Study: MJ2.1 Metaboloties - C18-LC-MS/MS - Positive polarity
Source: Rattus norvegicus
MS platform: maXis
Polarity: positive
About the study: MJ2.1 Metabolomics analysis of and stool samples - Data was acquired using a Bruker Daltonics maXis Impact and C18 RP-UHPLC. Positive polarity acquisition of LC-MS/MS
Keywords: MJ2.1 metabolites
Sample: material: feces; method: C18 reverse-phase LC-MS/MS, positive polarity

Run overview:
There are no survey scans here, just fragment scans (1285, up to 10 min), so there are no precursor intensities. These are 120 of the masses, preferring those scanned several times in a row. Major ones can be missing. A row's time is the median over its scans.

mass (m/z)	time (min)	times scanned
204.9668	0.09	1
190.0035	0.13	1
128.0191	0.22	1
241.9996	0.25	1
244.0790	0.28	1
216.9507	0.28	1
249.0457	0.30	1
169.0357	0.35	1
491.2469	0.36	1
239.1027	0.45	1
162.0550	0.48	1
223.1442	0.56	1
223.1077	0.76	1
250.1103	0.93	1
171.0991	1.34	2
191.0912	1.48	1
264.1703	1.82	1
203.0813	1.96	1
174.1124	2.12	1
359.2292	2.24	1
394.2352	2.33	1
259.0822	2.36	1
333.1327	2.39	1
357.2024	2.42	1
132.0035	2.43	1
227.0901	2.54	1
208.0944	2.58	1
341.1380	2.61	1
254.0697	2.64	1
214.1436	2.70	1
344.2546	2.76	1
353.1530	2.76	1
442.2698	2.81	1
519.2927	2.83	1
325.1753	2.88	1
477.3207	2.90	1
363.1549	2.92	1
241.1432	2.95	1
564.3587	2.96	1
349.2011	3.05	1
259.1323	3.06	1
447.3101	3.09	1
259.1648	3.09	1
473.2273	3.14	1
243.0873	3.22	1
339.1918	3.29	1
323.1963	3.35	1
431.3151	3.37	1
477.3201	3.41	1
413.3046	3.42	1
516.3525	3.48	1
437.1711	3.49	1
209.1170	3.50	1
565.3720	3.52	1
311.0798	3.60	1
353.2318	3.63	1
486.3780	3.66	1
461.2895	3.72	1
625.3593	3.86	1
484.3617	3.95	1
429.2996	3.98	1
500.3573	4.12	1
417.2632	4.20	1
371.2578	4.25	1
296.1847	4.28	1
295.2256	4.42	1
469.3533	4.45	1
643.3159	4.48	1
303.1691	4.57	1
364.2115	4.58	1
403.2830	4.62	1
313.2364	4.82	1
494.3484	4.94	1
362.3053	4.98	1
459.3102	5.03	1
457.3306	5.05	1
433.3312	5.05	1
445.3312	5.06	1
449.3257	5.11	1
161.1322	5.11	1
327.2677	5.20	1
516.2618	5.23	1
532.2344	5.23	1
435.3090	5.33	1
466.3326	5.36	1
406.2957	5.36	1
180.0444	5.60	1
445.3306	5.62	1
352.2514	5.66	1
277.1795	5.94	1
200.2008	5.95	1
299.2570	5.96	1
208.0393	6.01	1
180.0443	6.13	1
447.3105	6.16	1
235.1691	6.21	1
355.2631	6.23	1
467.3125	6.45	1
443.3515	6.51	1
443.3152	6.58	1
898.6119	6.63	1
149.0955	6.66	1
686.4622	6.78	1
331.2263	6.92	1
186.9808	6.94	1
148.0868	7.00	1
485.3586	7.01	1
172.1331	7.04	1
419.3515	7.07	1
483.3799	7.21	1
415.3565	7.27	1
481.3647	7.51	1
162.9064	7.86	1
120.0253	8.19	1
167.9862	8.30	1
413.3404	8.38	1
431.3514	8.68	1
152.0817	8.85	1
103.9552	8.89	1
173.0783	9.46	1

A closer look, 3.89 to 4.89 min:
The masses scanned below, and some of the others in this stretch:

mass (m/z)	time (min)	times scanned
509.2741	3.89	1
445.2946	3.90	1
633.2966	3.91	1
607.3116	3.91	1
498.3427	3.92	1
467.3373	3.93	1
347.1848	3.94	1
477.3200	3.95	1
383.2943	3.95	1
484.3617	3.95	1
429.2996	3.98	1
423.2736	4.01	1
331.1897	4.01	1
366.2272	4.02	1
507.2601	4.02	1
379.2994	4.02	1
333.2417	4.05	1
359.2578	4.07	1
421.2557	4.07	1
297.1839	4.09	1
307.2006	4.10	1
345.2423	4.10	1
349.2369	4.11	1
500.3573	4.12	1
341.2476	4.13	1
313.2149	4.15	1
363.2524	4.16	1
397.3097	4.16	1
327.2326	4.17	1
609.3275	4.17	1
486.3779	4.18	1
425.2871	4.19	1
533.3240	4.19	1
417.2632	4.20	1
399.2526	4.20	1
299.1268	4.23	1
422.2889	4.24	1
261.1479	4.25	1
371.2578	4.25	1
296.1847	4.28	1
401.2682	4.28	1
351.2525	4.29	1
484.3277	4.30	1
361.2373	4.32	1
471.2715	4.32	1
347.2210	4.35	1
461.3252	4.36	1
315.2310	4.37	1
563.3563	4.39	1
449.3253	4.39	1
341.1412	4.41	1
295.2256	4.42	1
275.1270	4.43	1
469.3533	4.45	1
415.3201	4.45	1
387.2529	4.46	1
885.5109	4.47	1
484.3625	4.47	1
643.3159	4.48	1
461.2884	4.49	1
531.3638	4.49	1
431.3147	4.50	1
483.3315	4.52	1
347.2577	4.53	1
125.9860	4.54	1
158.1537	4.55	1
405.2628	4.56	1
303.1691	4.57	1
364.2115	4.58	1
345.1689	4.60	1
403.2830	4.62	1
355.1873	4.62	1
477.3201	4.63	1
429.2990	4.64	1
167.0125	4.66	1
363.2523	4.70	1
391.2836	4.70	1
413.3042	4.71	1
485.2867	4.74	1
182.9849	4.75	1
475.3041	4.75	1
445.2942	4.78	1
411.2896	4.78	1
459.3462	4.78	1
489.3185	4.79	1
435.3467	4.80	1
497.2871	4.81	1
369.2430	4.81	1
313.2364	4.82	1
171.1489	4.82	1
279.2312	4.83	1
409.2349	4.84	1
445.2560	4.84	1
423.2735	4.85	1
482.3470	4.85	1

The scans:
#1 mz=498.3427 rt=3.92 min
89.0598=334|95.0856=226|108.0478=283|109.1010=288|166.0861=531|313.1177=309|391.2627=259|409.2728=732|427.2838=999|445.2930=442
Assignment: Composition C27H48NO7+; not identified further. Class: Steroids and steroid derivatives.
Annotated peaks:
  m/z 95.0856 C7H11+
  m/z 109.1010 C8H13+
  m/z 166.0861 C9H12NO2+
  m/z 409.2728 C27H37O3+
  m/z 427.2838 C27H39O4+
  m/z 445.2930 C27H41O5+ (loss of 2 H2O + NH3)

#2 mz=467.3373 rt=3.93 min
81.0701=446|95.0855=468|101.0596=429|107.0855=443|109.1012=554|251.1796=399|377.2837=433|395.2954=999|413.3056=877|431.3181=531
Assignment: Level 3: related to the [M+H]+ ion of 2alpha,3beta,12alpha,21,24(R),25-Hexahydroxylanost-8-ene, CC(C)(O)C(O)CCC(CO)C1CCC2(C)C3=C(CC(O)C12C)C1(C)CC(O)C(O)C(C)(C)C1CC3, with -C3H6 (-42.0470 Da). So [M+H]+ of C27H46O6. Treat the relationship as a lead only.
Annotated peaks:
  m/z 81.0701 C6H9+
  m/z 95.0855 C7H11+
  m/z 101.0596 C5H9O2+
  m/z 107.0855 C8H11+
  m/z 109.1012 C8H13+
  m/z 377.2837 C27H37O+
  m/z 395.2954 C27H39O2+
  m/z 413.3056 C27H41O3+ (loss of 3 H2O)

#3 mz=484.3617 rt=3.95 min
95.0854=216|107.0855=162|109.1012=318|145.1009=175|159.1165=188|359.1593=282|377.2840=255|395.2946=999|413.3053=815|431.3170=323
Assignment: C27H50NO6+; most likely C27H46O6 as [M+NH4]+. No structure assigned. Class: Steroids and steroid derivatives.
Annotated peaks:
  m/z 95.0854 C7H11+
  m/z 107.0855 C8H11+
  m/z 109.1012 C8H13+
  m/z 145.1009 C11H13+
  m/z 159.1165 C12H15+
  m/z 395.2946 C27H39O2+
  m/z 413.3053 C27H41O3+
  m/z 431.3170 C27H43O4+ (loss of 2 H2O + NH3)

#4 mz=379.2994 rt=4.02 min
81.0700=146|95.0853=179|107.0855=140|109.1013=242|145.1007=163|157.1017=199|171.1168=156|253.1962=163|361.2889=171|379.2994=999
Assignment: Composition C27H39O+; not identified further. Class: Steroids and steroid derivatives.
Annotated peaks:
  m/z 81.0700 C6H9+
  m/z 95.0853 C7H11+
  m/z 107.0855 C8H11+
  m/z 109.1013 C8H13+
  m/z 145.1007 C11H13+
  m/z 157.1017 C12H13+
  m/z 171.1168 C13H15+
  m/z 253.1962 C19H25+ (loss of C8H14O)
  m/z 361.2889 C27H37+ (loss of H2O)
  m/z 379.2994 C27H39O+ (precursor)

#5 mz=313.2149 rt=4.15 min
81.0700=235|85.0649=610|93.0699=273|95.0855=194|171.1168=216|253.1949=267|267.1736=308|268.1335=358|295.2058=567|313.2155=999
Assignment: Ion formula probably C21H29O2+.
Annotated peaks:
  m/z 81.0700 C6H9+
  m/z 85.0649 C5H9O+
  m/z 93.0699 C7H9+
  m/z 95.0855 C7H11+
  m/z 171.1168 C13H15+ (loss of C8H14O2)
  m/z 253.1949 C19H25+ (loss of C2H4O2)
  m/z 267.1736 C19H23O+ (loss of C2H6O)
  m/z 295.2058 C21H27O+ (loss of H2O)
  m/z 313.2155 C21H29O2+ (precursor)

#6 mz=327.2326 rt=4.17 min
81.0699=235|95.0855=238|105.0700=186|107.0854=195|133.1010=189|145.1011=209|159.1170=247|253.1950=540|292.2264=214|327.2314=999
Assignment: Composition C22H31O2+; not identified further.
Annotated peaks:
  m/z 81.0699 C6H9+
  m/z 95.0855 C7H11+
  m/z 105.0700 C8H9+
  m/z 107.0854 C8H11+
  m/z 133.1010 C10H13+ (loss of C12H18O2)
  m/z 145.1011 C11H13+ (loss of C11H18O2)
  m/z 159.1170 C12H15+ (loss of C10H16O2)
  m/z 253.1950 C19H25+ (loss of C3H6O2)
  m/z 327.2314 C22H31O2+ (precursor)

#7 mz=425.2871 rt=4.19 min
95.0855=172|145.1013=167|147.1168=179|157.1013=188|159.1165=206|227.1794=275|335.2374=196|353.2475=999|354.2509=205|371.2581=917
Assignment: C24H41O6+; most likely C24H40O6 as [M+H]+. No structure assigned. Class: Steroids and steroid derivatives.
Annotated peaks:
  m/z 95.0855 C7H11+
  m/z 145.1013 C11H13+
  m/z 147.1168 C11H15+
  m/z 157.1013 C12H13+
  m/z 159.1165 C12H15+
  m/z 227.1794 C17H23+
  m/z 335.2374 C24H31O+
  m/z 353.2475 C24H33O2+
  m/z 371.2581 C24H35O3+ (loss of 3 H2O)
Ranked candidates for C24H40O6 [M+H]+:
  17% CC(CCC(=O)O)C1CCC2C3C(O)C(O)C4CC(O)CCC4(C)C3CC(O)C12C
  12% CC(CCC(=O)O)C1(O)CCC2C3C(O)CC4CC(O)CCC4(C)C3CC(O)C21C
  8% CC(CCC(=O)O)C1C(O)CC2C3C(O)CC4CC(O)CCC4(C)C3CC(O)C21C
  8% 1beta-Hydroxycholic acid, CC(CCC(=O)O)C1CCC2C3C(O)CC4CC(O)CC(O)C4(C)C3CC(O)C12C
  55% none of these

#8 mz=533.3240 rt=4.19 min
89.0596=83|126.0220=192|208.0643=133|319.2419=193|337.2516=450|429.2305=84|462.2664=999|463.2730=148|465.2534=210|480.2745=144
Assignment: Level 3: C26H45NO7S | [M+NH4]+ | Taurocholic acid or isomer | CC(CCC(O)=NCCS(=O)(=O)O)C1CCC2C3C(O)CC4CC(O)CCC4(C)C3CC(O)C12C. Class: Lipids and lipid-like molecules > Steroids and steroid derivatives.
Annotated peaks:
  m/z 126.0220 C2H8NO3S+
  m/z 208.0643 C7H14NO4S+
  m/z 462.2664 C26H40NO4S+
  m/z 463.2730 C23H43O7S+ (loss of C3H6N2)

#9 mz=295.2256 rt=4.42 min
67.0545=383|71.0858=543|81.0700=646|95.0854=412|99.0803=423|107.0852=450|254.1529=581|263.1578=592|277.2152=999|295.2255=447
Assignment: Composition C18H31O3+; not identified further.
Annotated peaks:
  m/z 67.0545 C5H7+
  m/z 71.0858 C5H11+
  m/z 81.0700 C6H9+
  m/z 95.0854 C7H11+
  m/z 99.0803 C6H11O+ (loss of C12H20O2)
  m/z 107.0852 C8H11+ (loss of C10H20O3)
  m/z 277.2152 C18H29O2+ (loss of H2O)
  m/z 295.2255 C18H31O3+ (precursor)

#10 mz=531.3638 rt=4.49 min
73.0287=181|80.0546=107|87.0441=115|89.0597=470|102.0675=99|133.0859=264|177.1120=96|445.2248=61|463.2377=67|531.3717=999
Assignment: Small ions: 133.0859 C6H13O3+, 89.0597 C4H9O2+, 87.0441 C4H7O2+, 73.0287 C3H5O2+. Commonly read as 133.0859 (polyethylene glycol unit), 89.0597 (polyethylene glycol unit), though other structures fit. Ranked ion formulas (unconfirmed): C27H51N2O8+ 0.23. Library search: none.

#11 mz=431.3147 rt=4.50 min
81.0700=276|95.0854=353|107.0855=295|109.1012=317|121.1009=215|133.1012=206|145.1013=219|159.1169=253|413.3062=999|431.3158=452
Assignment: Composition C27H43O4+; not identified further. Class: Steroids and steroid derivatives. May be an in-source fragment.
Annotated peaks:
  m/z 81.0700 C6H9+
  m/z 95.0854 C7H11+
  m/z 107.0855 C8H11+
  m/z 109.1012 C8H13+
  m/z 121.1009 C9H13+
  m/z 133.1012 C10H13+
  m/z 145.1013 C11H13+
  m/z 159.1169 C12H15+
  m/z 413.3062 C27H41O3+ (loss of H2O)
  m/z 431.3158 C27H43O4+ (precursor)

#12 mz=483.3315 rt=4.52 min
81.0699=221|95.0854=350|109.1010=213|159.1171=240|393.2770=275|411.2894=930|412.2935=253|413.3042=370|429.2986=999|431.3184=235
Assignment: C27H47O7+; most likely C27H46O7 as [M+H]+. No structure assigned. Class: Steroids and steroid derivatives.
Annotated peaks:
  m/z 81.0699 C6H9+
  m/z 95.0854 C7H11+
  m/z 109.1010 C8H13+
  m/z 159.1171 C12H15+
  m/z 393.2770 C27H37O2+
  m/z 411.2894 C27H39O3+
  m/z 429.2986 C27H41O4+ (loss of 3 H2O)

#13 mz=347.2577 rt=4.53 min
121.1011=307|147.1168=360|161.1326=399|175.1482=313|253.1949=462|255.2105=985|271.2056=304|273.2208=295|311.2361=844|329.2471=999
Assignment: Composition C22H35O3+; not identified further. Class: Steroids and steroid derivatives.
Annotated peaks:
  m/z 121.1011 C9H13+
  m/z 147.1168 C11H15+
  m/z 161.1326 C12H17+ (loss of C10H18O3)
  m/z 175.1482 C13H19+ (loss of C9H16O3)
  m/z 253.1949 C19H25+
  m/z 255.2105 C19H27+ (loss of C3H8O3)
  m/z 271.2056 C19H27O+ (loss of C3H8O2)
  m/z 273.2208 C19H29O+ (loss of C3H6O2)
  m/z 311.2361 C22H31O+ (loss of 2 H2O)
  m/z 329.2471 C22H33O2+ (loss of H2O)
Ranked candidates:
  13% CC1C(=O)OC2CC3C4CCC5CC(O)CCC5(C)C4CCC3(C)C21 as [M+H]+
  6% Dinordeoxycholic acid, CC(C(=O)O)C1CCC2C3CCC4CC(O)CCC4(C)C3CC(O)C12C as [M+H-H2O]+
  4% Bis-nor-chenodeoxycholic-acid, CC(C(=O)O)C1CCC2C3C(O)CC4CC(O)CCC4(C)C3CCC12C as [M+H-H2O]+
  77% none of these

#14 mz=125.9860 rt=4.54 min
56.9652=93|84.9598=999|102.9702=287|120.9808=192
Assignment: Probably not a sample metabolite as such: calcium adduct ion, CaC3H4NO2+.

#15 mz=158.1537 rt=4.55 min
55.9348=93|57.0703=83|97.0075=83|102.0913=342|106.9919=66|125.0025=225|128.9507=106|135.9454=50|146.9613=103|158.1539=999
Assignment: C9H20NO+; most likely C9H19NO as [M+H]+. No structure assigned.

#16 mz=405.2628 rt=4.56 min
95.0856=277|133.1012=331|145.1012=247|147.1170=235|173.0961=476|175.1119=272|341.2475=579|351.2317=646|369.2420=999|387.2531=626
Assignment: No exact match. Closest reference: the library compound, CC(CCC(=O)O)C1CCC2C3C(=O)C(O)C4CC(O)CCC4(C)C3CCC12C ([M+H]+ 407.2792), shifted by -2.0157 (-H2). Likely C24H36O5, observed as [M+H]+. The scaffold is a hypothesis.
Annotated peaks:
  m/z 95.0856 C7H11+
  m/z 133.1012 C10H13+
  m/z 145.1012 C11H13+
  m/z 147.1170 C11H15+
  m/z 173.0961 C12H13O+
  m/z 175.1119 C12H15O+
  m/z 341.2475 C23H33O2+ (loss of CH2O2 + H2O)
  m/z 351.2317 C24H31O2+ (loss of 3 H2O)
  m/z 369.2420 C24H33O3+ (loss of 2 H2O)
  m/z 387.2531 C24H35O4+ (loss of H2O)

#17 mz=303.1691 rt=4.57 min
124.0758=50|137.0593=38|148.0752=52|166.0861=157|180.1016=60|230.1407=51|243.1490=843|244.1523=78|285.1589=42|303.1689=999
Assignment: [M+H]+ of C17H22N2O3; a weak lead is CCC1=C(C)C(=O)NC1=Cc1[nH]c(C)c(CCC(=O)O)c1C or something close to it.
Annotated peaks:
  m/z 124.0758 C7H10NO+ (loss of C10H13NO2)
  m/z 137.0593 C8H9O2+ (loss of C9H14N2O)
  m/z 148.0752 C9H10NO+ (loss of C8H13NO2)
  m/z 166.0861 C9H12NO2+ (loss of C8H11NO)
  m/z 180.1016 C10H14NO2+ (loss of C7H9NO)
  m/z 243.1490 C15H19N2O+ (loss of C2H4O2)
  m/z 285.1589 C17H21N2O2+ (loss of H2O)
  m/z 303.1689 C17H23N2O3+ (precursor)
Ranked candidates for C17H22N2O3 [M+H]+:
  29% CCC1=C(C)C(=O)NC1=Cc1[nH]c(C)c(CCC(=O)O)c1C
  5% CCC1=C(CC)C(=Cc2[nH]cc(CCC(=O)O)c2C)NC1=O
  4% CCC1=C(C)C(=O)NC1=Cc1cc(C)c(CCCC(=O)O)[nH]1
  62% none of these

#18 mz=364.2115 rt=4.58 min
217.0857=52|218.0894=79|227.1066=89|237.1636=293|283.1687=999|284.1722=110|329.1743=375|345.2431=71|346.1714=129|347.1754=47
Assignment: C20H30NO5+; most likely C20H26O5 as [M+NH4]+. No structure assigned. Class: Prenol lipids.
Annotated peaks:
  m/z 217.0857 C13H13O3+ (loss of C7H17NO2)
  m/z 237.1636 C18H21+
  m/z 283.1687 C19H23O2+
  m/z 329.1743 C20H25O4+ (loss of H2O + NH3)
Ranked candidates for C20H26O5 [M+NH4]+:
  8% CC(C(=O)O)c1ccc2c(c1)C(O)CC1C(C)(C(=O)O)CCCC21C (in silico)
  5% CC(CO)c1ccc2c(c1)C(=O)CC1C(C)(C(=O)O)CCC(O)C21C
  87% none of these

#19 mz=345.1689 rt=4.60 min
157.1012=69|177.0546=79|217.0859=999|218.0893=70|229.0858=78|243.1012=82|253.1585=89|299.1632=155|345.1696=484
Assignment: Composition C20H25O5+; not identified further. Class: Prenol lipids.
Annotated peaks:
  m/z 157.1012 C12H13+ (loss of C8H12O5)
  m/z 177.0546 C10H9O3+ (loss of C10H16O2)
  m/z 217.0859 C13H13O3+ (loss of C7H12O2)
  m/z 229.0858 C14H13O3+ (loss of C6H12O2)
  m/z 243.1012 C15H15O3+ (loss of C5H10O2)
  m/z 253.1585 C18H21O+ (loss of C2H4O4)
  m/z 299.1632 C19H23O3+ (loss of CH2O2)
  m/z 345.1696 C20H25O5+ (precursor)

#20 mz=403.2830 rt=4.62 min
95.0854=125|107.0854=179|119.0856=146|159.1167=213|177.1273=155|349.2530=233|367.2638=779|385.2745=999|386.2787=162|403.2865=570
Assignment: Composition C25H39O4+; not identified further. Class: Steroids and steroid derivatives.
Annotated peaks:
  m/z 95.0854 C7H11+
  m/z 107.0854 C8H11+
  m/z 119.0856 C9H11+
  m/z 159.1167 C12H15+
  m/z 177.1273 C12H17O+
  m/z 349.2530 C25H33O+ (loss of 3 H2O)
  m/z 367.2638 C25H35O2+ (loss of 2 H2O)
  m/z 385.2745 C25H37O3+ (loss of H2O)
  m/z 403.2865 C25H39O4+ (precursor)

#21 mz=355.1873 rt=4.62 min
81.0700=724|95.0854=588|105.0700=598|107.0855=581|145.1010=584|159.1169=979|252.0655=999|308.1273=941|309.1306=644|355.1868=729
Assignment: C20H28NaO4+; most likely C20H28O4 as [M+Na]+. No structure assigned.
Annotated peaks:
  m/z 81.0700 C6H9+
  m/z 95.0854 C7H11+
  m/z 105.0700 C8H9+
  m/z 107.0855 C8H11+
  m/z 145.1010 C11H13+
  m/z 159.1169 C12H15+ (loss of C8H13NaO4)
  m/z 355.1868 C20H28NaO4+ (precursor)

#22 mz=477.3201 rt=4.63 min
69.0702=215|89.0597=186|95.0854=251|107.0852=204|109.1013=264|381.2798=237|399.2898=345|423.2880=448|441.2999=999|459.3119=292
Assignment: Composition C28H45O6+; not identified further.
Annotated peaks:
  m/z 69.0702 C5H9+
  m/z 95.0854 C7H11+
  m/z 107.0852 C8H11+
  m/z 109.1013 C8H13+
  m/z 381.2798 C26H37O2+
  m/z 399.2898 C26H39O3+ (loss of C2H6O3)
  m/z 423.2880 C28H39O3+ (loss of 3 H2O)
  m/z 441.2999 C28H41O4+ (loss of 2 H2O)
  m/z 459.3119 C28H43O5+ (loss of H2O)

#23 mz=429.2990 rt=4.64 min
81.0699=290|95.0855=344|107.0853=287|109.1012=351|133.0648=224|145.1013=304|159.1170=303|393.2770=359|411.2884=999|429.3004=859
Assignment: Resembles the [M+H-H2O]+ spectrum of Gitoxigenin (CC12CCC(O)CC1CCC1C2CCC2(C)C(C3=CC(=O)OC3)C(O)CC12O, m/z 373.2373); the precursor differs by +C4H8. Ion formula C27H41O4+. Treat the relationship as a lead only.
Annotated peaks:
  m/z 81.0699 C6H9+
  m/z 95.0855 C7H11+
  m/z 107.0853 C8H11+
  m/z 109.1012 C8H13+
  m/z 145.1013 C11H13+
  m/z 159.1170 C12H15+
  m/z 393.2770 C27H37O2+ (loss of 2 H2O)
  m/z 411.2884 C27H39O3+ (loss of H2O)
  m/z 429.3004 C27H41O4+ (precursor)

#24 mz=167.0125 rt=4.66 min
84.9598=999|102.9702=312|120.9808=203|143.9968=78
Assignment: Likely inorganic or metal-containing ion.

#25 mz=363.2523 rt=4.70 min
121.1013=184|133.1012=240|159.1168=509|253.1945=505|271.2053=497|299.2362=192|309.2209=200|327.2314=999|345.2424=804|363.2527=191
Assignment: C22H35O4+; most likely C22H34O4 as [M+H]+. No structure assigned. Class: Steroids and steroid derivatives.
Annotated peaks:
  m/z 121.1013 C9H13+
  m/z 133.1012 C10H13+
  m/z 159.1168 C12H15+
  m/z 253.1945 C19H25+
  m/z 271.2053 C19H27O+ (loss of C3H8O3)
  m/z 299.2362 C21H31O+ (loss of CH2O2 + H2O)
  m/z 309.2209 C22H29O+ (loss of 3 H2O)
  m/z 327.2314 C22H31O2+ (loss of 2 H2O)
  m/z 345.2424 C22H33O3+ (loss of H2O)
  m/z 363.2527 C22H35O4+ (precursor)
Ranked candidates:
  12% Dinorhyocholic acid, CC(C(=O)O)C1CCC2C3C(O)C(O)C4CC(O)CCC4(C)C3CCC12C as [M+H-H2O]+
  9% CC1C(=O)OC2CC3C4CCC5CC(O)C(O)CC5(C)C4CCC3(C)C21 as [M+H]+
  8% CC(C(=O)O)C1CCC2C3CCC4CC(O)CCC4(C)C3C(=O)CC12C as [M+H]+
  7% Dinoravicholic acid, CC(C(=O)O)C1C(O)CC2C3C(O)CC4CC(O)CCC4(C)C3CCC21C as [M+H-H2O]+
  64% none of these

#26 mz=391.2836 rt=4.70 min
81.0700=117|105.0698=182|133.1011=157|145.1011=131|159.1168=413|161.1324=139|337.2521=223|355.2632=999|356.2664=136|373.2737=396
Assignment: C24H39O4+; most likely C24H38O4 as [M+H]+. No structure assigned.
Annotated peaks:
  m/z 81.0700 C6H9+
  m/z 105.0698 C8H9+
  m/z 133.1011 C10H13+
  m/z 145.1011 C11H13+
  m/z 159.1168 C12H15+
  m/z 161.1324 C12H17+
  m/z 337.2521 C24H33O+ (loss of 3 H2O)
  m/z 355.2632 C24H35O2+ (loss of 2 H2O)
  m/z 373.2737 C24H37O3+ (loss of H2O)
Ranked candidates for C24H38O4 [M+H]+:
  9% CC(CCC(=O)O)C1CCC2C3CC(=O)C4CC(O)CCC4(C)C3CCC12C
  5% 3beta,7beta-Dihydroxychol-5-en-24-oic Acid, CC(CCC(=O)O)C1CCC2C3C(O)C=C4CC(O)CCC4(C)C3CCC12C
  86% none of these

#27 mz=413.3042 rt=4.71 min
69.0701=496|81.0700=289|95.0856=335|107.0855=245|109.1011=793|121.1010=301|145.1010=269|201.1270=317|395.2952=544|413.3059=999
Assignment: Composition C27H41O3+; not identified further.
Annotated peaks:
  m/z 69.0701 C5H9+
  m/z 81.0700 C6H9+
  m/z 95.0856 C7H11+
  m/z 107.0855 C8H11+
  m/z 109.1011 C8H13+
  m/z 121.1010 C9H13+
  m/z 145.1010 C11H13+
  m/z 201.1270 C14H17O+
  m/z 395.2952 C27H39O2+ (loss of H2O)
  m/z 413.3059 C27H41O3+ (precursor)

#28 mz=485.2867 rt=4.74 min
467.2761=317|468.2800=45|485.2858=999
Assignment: C27H42NaO6+; most likely C27H42O6 as [M+Na]+. No structure assigned.
Annotated peaks:
  m/z 467.2761 C27H40NaO5+ (loss of H2O)
  m/z 485.2858 C27H42NaO6+ (precursor)
Ranked candidates for C27H42O6 [M+Na]+:
  9% 2-dehydroecdysone, CC(C(O)CCC(C)(C)O)C1CCC2(O)C3=CC(=O)C4CC(O)C(=O)CC4(C)C3CCC12C
  7% shidasterone, CC1(C)CCC(C(C)(O)C2CCC3(O)C4=CC(=O)C5CC(O)C(O)CC5(C)C4CCC23C)O1
  84% none of these

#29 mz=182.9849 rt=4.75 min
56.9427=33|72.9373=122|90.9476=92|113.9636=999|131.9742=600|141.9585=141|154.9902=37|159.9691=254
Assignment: Likely inorganic or metal-containing ion.

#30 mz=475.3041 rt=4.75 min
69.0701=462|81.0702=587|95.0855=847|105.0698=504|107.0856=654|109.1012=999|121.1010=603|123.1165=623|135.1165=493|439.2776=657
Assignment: Ion formula probably C28H43O6+.
Annotated peaks:
  m/z 69.0701 C5H9+
  m/z 81.0702 C6H9+
  m/z 95.0855 C7H11+
  m/z 105.0698 C8H9+
  m/z 107.0856 C8H11+
  m/z 109.1012 C8H13+
  m/z 121.1010 C9H13+
  m/z 123.1165 C9H15+
  m/z 135.1165 C10H15+
Ranked candidates for C28H42O6 [M+H]+:
  8% COC1CC2C3(C)CCC4C(C)(C)CCCC4(C)C3CC(OC(C)=O)C2(C)C2=C1C(O)OC2=O
  6% 12-O-acetyl-16-O-methylhyrtiolide, COC1CC2C3(C)CCC4C(C)(C)CCCC4(C)C3CC(OC(C)=O)C2(C)C2=C1C(=O)OC2O
  86% none of these

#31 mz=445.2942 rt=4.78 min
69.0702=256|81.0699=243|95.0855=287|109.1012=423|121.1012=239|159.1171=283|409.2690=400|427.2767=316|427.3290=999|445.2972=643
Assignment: Composition C27H41O5+; not identified further.
Annotated peaks:
  m/z 69.0702 C5H9+
  m/z 81.0699 C6H9+
  m/z 95.0855 C7H11+
  m/z 109.1012 C8H13+
  m/z 121.1012 C9H13+
  m/z 159.1171 C12H15+
  m/z 445.2972 C27H41O5+ (precursor)

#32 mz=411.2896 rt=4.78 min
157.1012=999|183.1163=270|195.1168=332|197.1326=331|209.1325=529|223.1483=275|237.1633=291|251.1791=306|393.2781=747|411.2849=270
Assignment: Composition C27H39O3+; not identified further. Class: Steroids and steroid derivatives.
Annotated peaks:
  m/z 157.1012 C12H13+
  m/z 183.1163 C14H15+
  m/z 195.1168 C15H15+
  m/z 197.1326 C15H17+
  m/z 209.1325 C16H17+
  m/z 223.1483 C17H19+ (loss of C10H20O3)
  m/z 237.1633 C18H21+ (loss of C9H18O3)
  m/z 251.1791 C19H23+ (loss of C8H16O3)
  m/z 393.2781 C27H37O2+ (loss of H2O)
  m/z 411.2849 C27H39O3+ (precursor)

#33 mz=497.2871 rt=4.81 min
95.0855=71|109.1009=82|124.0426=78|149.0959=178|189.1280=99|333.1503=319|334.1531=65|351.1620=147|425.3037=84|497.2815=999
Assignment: Small ions: 109.1009 C8H13+, 95.0855 C7H11+. Formula: undetermined. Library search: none.

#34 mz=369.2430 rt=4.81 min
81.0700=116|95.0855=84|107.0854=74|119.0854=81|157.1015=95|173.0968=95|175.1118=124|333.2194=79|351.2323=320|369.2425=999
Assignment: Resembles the [M+H-2H2O]+ spectrum of Muricholic acid (CC(CCC(=O)O)C1CCC2C3C(O)C(O)C4CC(O)CCC4(C)C3CCC12C, m/z 373.2737); the precursor differs by -H4. That gives C24H33O3+. Treat the relationship as a lead only.
Annotated peaks:
  m/z 81.0700 C6H9+
  m/z 95.0855 C7H11+
  m/z 107.0854 C8H11+
  m/z 119.0854 C9H11+
  m/z 157.1015 C12H13+
  m/z 173.0968 C12H13O+ (loss of C12H20O2)
  m/z 175.1118 C12H15O+ (loss of C12H18O2)
  m/z 351.2323 C24H31O2+ (loss of H2O)
  m/z 369.2425 C24H33O3+ (precursor)

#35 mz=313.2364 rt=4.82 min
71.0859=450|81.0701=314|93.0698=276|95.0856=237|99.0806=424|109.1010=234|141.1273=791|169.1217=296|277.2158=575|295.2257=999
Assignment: Level 3: related to FA 18:2;O, with +O (+15.9949 Da). Likely C18H32O4, observed as [M+H]+. The link is tentative.
Annotated peaks:
  m/z 71.0859 C5H11+
  m/z 81.0701 C6H9+
  m/z 93.0698 C7H9+
  m/z 95.0856 C7H11+
  m/z 99.0806 C6H11O+
  m/z 109.1010 C8H13+
  m/z 169.1217 C10H17O2+ (loss of C8H16O2)
  m/z 277.2158 C18H29O2+ (loss of 2 H2O)
  m/z 295.2257 C18H31O3+ (loss of H2O)

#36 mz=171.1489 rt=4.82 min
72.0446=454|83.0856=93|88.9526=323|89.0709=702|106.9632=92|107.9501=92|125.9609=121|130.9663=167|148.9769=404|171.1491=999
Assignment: Composition C9H19N2O+; not identified further.
Annotated peaks:
  m/z 72.0446 C3H6NO+ (loss of C6H13N)
  m/z 83.0856 C6H11+ (loss of C3H8N2O)
  m/z 89.0709 C3H9N2O+ (loss of C6H10)
  m/z 171.1491 C9H19N2O+ (precursor)
Ranked candidates for C9H18N2O [M+H]+:
  37% 3-Cyclohexyl-1,1-dimethylurea, CN(C)C(=O)NC1CCCCC1
  63% none of these

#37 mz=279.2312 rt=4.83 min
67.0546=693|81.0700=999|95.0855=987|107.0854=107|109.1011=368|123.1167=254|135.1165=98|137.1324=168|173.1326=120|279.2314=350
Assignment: Composition C18H31O2+; not identified further. Class: Fatty Acyls.
Annotated peaks:
  m/z 67.0546 C5H7+
  m/z 81.0700 C6H9+ (loss of C12H22O2)
  m/z 95.0855 C7H11+ (loss of C11H20O2)
  m/z 107.0854 C8H11+ (loss of C10H20O2)
  m/z 109.1011 C8H13+ (loss of C10H18O2)
  m/z 123.1167 C9H15+ (loss of C9H16O2)
  m/z 135.1165 C10H15+ (loss of C8H16O2)
  m/z 137.1324 C10H17+ (loss of C8H14O2)
  m/z 279.2314 C18H31O2+ (precursor)

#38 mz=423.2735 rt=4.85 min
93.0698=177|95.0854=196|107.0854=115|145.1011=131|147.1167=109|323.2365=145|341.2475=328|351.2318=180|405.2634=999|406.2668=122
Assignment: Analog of 12-Ketolithocholic acid (CC(CCC(=O)O)C1CCC2C3CCC4CC(O)CCC4(C)C3CC(=O)C12C); mass difference +31.9898, +O2. That gives C24H38O6 ([M+H]+). Treat the relationship as a lead only.
Annotated peaks:
  m/z 93.0698 C7H9+
  m/z 95.0854 C7H11+
  m/z 107.0854 C8H11+
  m/z 145.1011 C11H13+
  m/z 147.1167 C11H15+
  m/z 341.2475 C23H33O2+
  m/z 351.2318 C24H31O2+
  m/z 405.2634 C24H37O5+ (loss of H2O)

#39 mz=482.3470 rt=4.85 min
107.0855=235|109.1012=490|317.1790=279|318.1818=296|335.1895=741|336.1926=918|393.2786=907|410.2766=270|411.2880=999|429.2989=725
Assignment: C27H48NO6+; most likely C27H44O6 as [M+NH4]+. No structure assigned. Class: Steroids and steroid derivatives.
Annotated peaks:
  m/z 107.0855 C8H11+
  m/z 109.1012 C8H13+
  m/z 336.1926 C19H28O5+•
  m/z 393.2786 C27H37O2+
  m/z 411.2880 C27H39O3+
  m/z 429.2989 C27H41O4+ (loss of 2 H2O + NH3)
Ranked candidates for C27H44O6 [M+NH4]+:
  11% CC(CC=CC(CO)C(=O)O)C1CCC2C3C(O)CC4CC(O)CCC4(C)C3CC(O)C12C
  89% none of these

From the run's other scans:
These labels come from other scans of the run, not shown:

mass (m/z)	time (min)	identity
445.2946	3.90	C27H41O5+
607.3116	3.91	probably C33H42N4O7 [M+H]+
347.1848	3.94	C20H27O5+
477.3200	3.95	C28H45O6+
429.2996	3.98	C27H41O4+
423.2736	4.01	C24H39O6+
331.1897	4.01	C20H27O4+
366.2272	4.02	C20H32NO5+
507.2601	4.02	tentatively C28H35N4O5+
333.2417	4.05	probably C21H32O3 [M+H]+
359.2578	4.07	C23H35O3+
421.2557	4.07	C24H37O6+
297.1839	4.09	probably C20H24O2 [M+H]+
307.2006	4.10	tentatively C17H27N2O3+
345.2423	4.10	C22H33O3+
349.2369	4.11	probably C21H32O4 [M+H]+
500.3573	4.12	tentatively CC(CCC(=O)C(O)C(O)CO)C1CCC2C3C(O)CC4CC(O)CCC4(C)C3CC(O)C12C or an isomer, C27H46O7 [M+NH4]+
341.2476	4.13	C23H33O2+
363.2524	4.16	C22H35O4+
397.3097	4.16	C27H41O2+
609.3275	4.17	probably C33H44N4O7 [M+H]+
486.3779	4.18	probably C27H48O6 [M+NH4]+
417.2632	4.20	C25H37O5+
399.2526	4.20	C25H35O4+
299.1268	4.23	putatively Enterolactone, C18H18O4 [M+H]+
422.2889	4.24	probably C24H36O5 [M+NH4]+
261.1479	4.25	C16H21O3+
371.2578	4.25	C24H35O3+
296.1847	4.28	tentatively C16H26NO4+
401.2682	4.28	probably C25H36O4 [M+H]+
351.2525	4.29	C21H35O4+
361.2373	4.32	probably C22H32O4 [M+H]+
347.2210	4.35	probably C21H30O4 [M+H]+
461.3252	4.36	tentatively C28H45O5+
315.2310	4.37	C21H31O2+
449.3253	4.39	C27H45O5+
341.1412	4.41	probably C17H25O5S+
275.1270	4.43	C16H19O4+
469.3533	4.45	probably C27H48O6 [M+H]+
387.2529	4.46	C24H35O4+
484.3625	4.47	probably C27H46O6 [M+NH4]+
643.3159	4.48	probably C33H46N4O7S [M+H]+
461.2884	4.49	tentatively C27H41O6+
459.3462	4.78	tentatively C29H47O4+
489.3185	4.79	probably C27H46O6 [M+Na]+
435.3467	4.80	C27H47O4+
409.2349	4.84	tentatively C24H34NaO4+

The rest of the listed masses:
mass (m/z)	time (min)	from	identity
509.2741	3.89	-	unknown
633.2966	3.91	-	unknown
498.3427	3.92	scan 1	C27H48NO7+
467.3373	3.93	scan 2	probably C27H46O6 [M+H]+
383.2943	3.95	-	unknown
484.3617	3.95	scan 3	probably C27H46O6 [M+NH4]+
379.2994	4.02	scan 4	C27H39O+
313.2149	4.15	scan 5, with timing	probably [M+H-2H2O]+ of the molecule that gives 349.2369 (C21H32O4)
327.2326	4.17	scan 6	C22H31O2+
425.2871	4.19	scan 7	probably C24H40O6 [M+H]+
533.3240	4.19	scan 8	tentatively Taurocholic acid or an isomer, C26H45NO7S [M+NH4]+
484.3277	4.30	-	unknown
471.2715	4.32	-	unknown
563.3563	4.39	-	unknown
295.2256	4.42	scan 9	C18H31O3+
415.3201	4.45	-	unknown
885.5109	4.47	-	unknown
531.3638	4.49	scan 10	unknown
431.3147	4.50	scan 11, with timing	probably [M+H-2H2O]+ of the molecule that gives 484.3625 (C27H46O6)
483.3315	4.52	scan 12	probably C27H46O7 [M+H]+
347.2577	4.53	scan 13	C22H35O3+
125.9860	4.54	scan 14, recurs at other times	probably a calcium adduct ion (perhaps background, or a peak's tail)
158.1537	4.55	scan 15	probably C9H19NO [M+H]+
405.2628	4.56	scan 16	probably C24H36O5 [M+H]+
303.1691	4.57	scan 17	tentatively CCC1=C(C)C(=O)NC1=Cc1[nH]c(C)c(CCC(=O)O)c1C or an isomer, C17H22N2O3 [M+H]+
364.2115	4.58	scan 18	probably C20H26O5 [M+NH4]+
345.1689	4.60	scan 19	C20H25O5+
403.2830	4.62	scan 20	C25H39O4+
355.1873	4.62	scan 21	probably C20H28O4 [M+Na]+
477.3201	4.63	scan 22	C28H45O6+
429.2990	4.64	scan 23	C27H41O4+
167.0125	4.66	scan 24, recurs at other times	probably an inorganic or metal-containing ion (perhaps background, or a peak's tail)
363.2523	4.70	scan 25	probably C22H34O4 [M+H]+
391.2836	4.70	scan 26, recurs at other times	probably C24H38O4 [M+H]+ (perhaps background, or a peak's tail)
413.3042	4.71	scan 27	C27H41O3+
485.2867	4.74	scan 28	probably C27H42O6 [M+Na]+
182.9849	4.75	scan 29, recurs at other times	probably an inorganic or metal-containing ion (perhaps background, or a peak's tail)
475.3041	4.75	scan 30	tentatively C28H43O6+
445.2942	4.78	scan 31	C27H41O5+
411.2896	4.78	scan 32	C27H39O3+
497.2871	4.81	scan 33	unknown
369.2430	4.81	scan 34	C24H33O3+
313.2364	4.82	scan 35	probably C18H32O4 [M+H]+
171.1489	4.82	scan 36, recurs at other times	C9H19N2O+ (perhaps background, or a peak's tail)
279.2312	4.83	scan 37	C18H31O2+
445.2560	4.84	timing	probably [M+Na]+ of the molecule that gives 423.2735 (C24H38O6)
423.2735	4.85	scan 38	probably C24H38O6 [M+H]+
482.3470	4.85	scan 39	probably C27H44O6 [M+NH4]+

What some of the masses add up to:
- At 4.11 min, 2 masses probably come from one molecule, C21H32O4: 349.2369 [M+H]+ and 313.2149 [M+H-2H2O]+.
- At 4.47 min, 2 masses probably come from one molecule, C27H46O6: 484.3625 [M+NH4]+ and 431.3147 [M+H-2H2O]+.
- At 4.85 min, 2 masses probably come from one molecule, C24H38O6: 423.2735 [M+H]+ and 445.2560 [M+Na]+.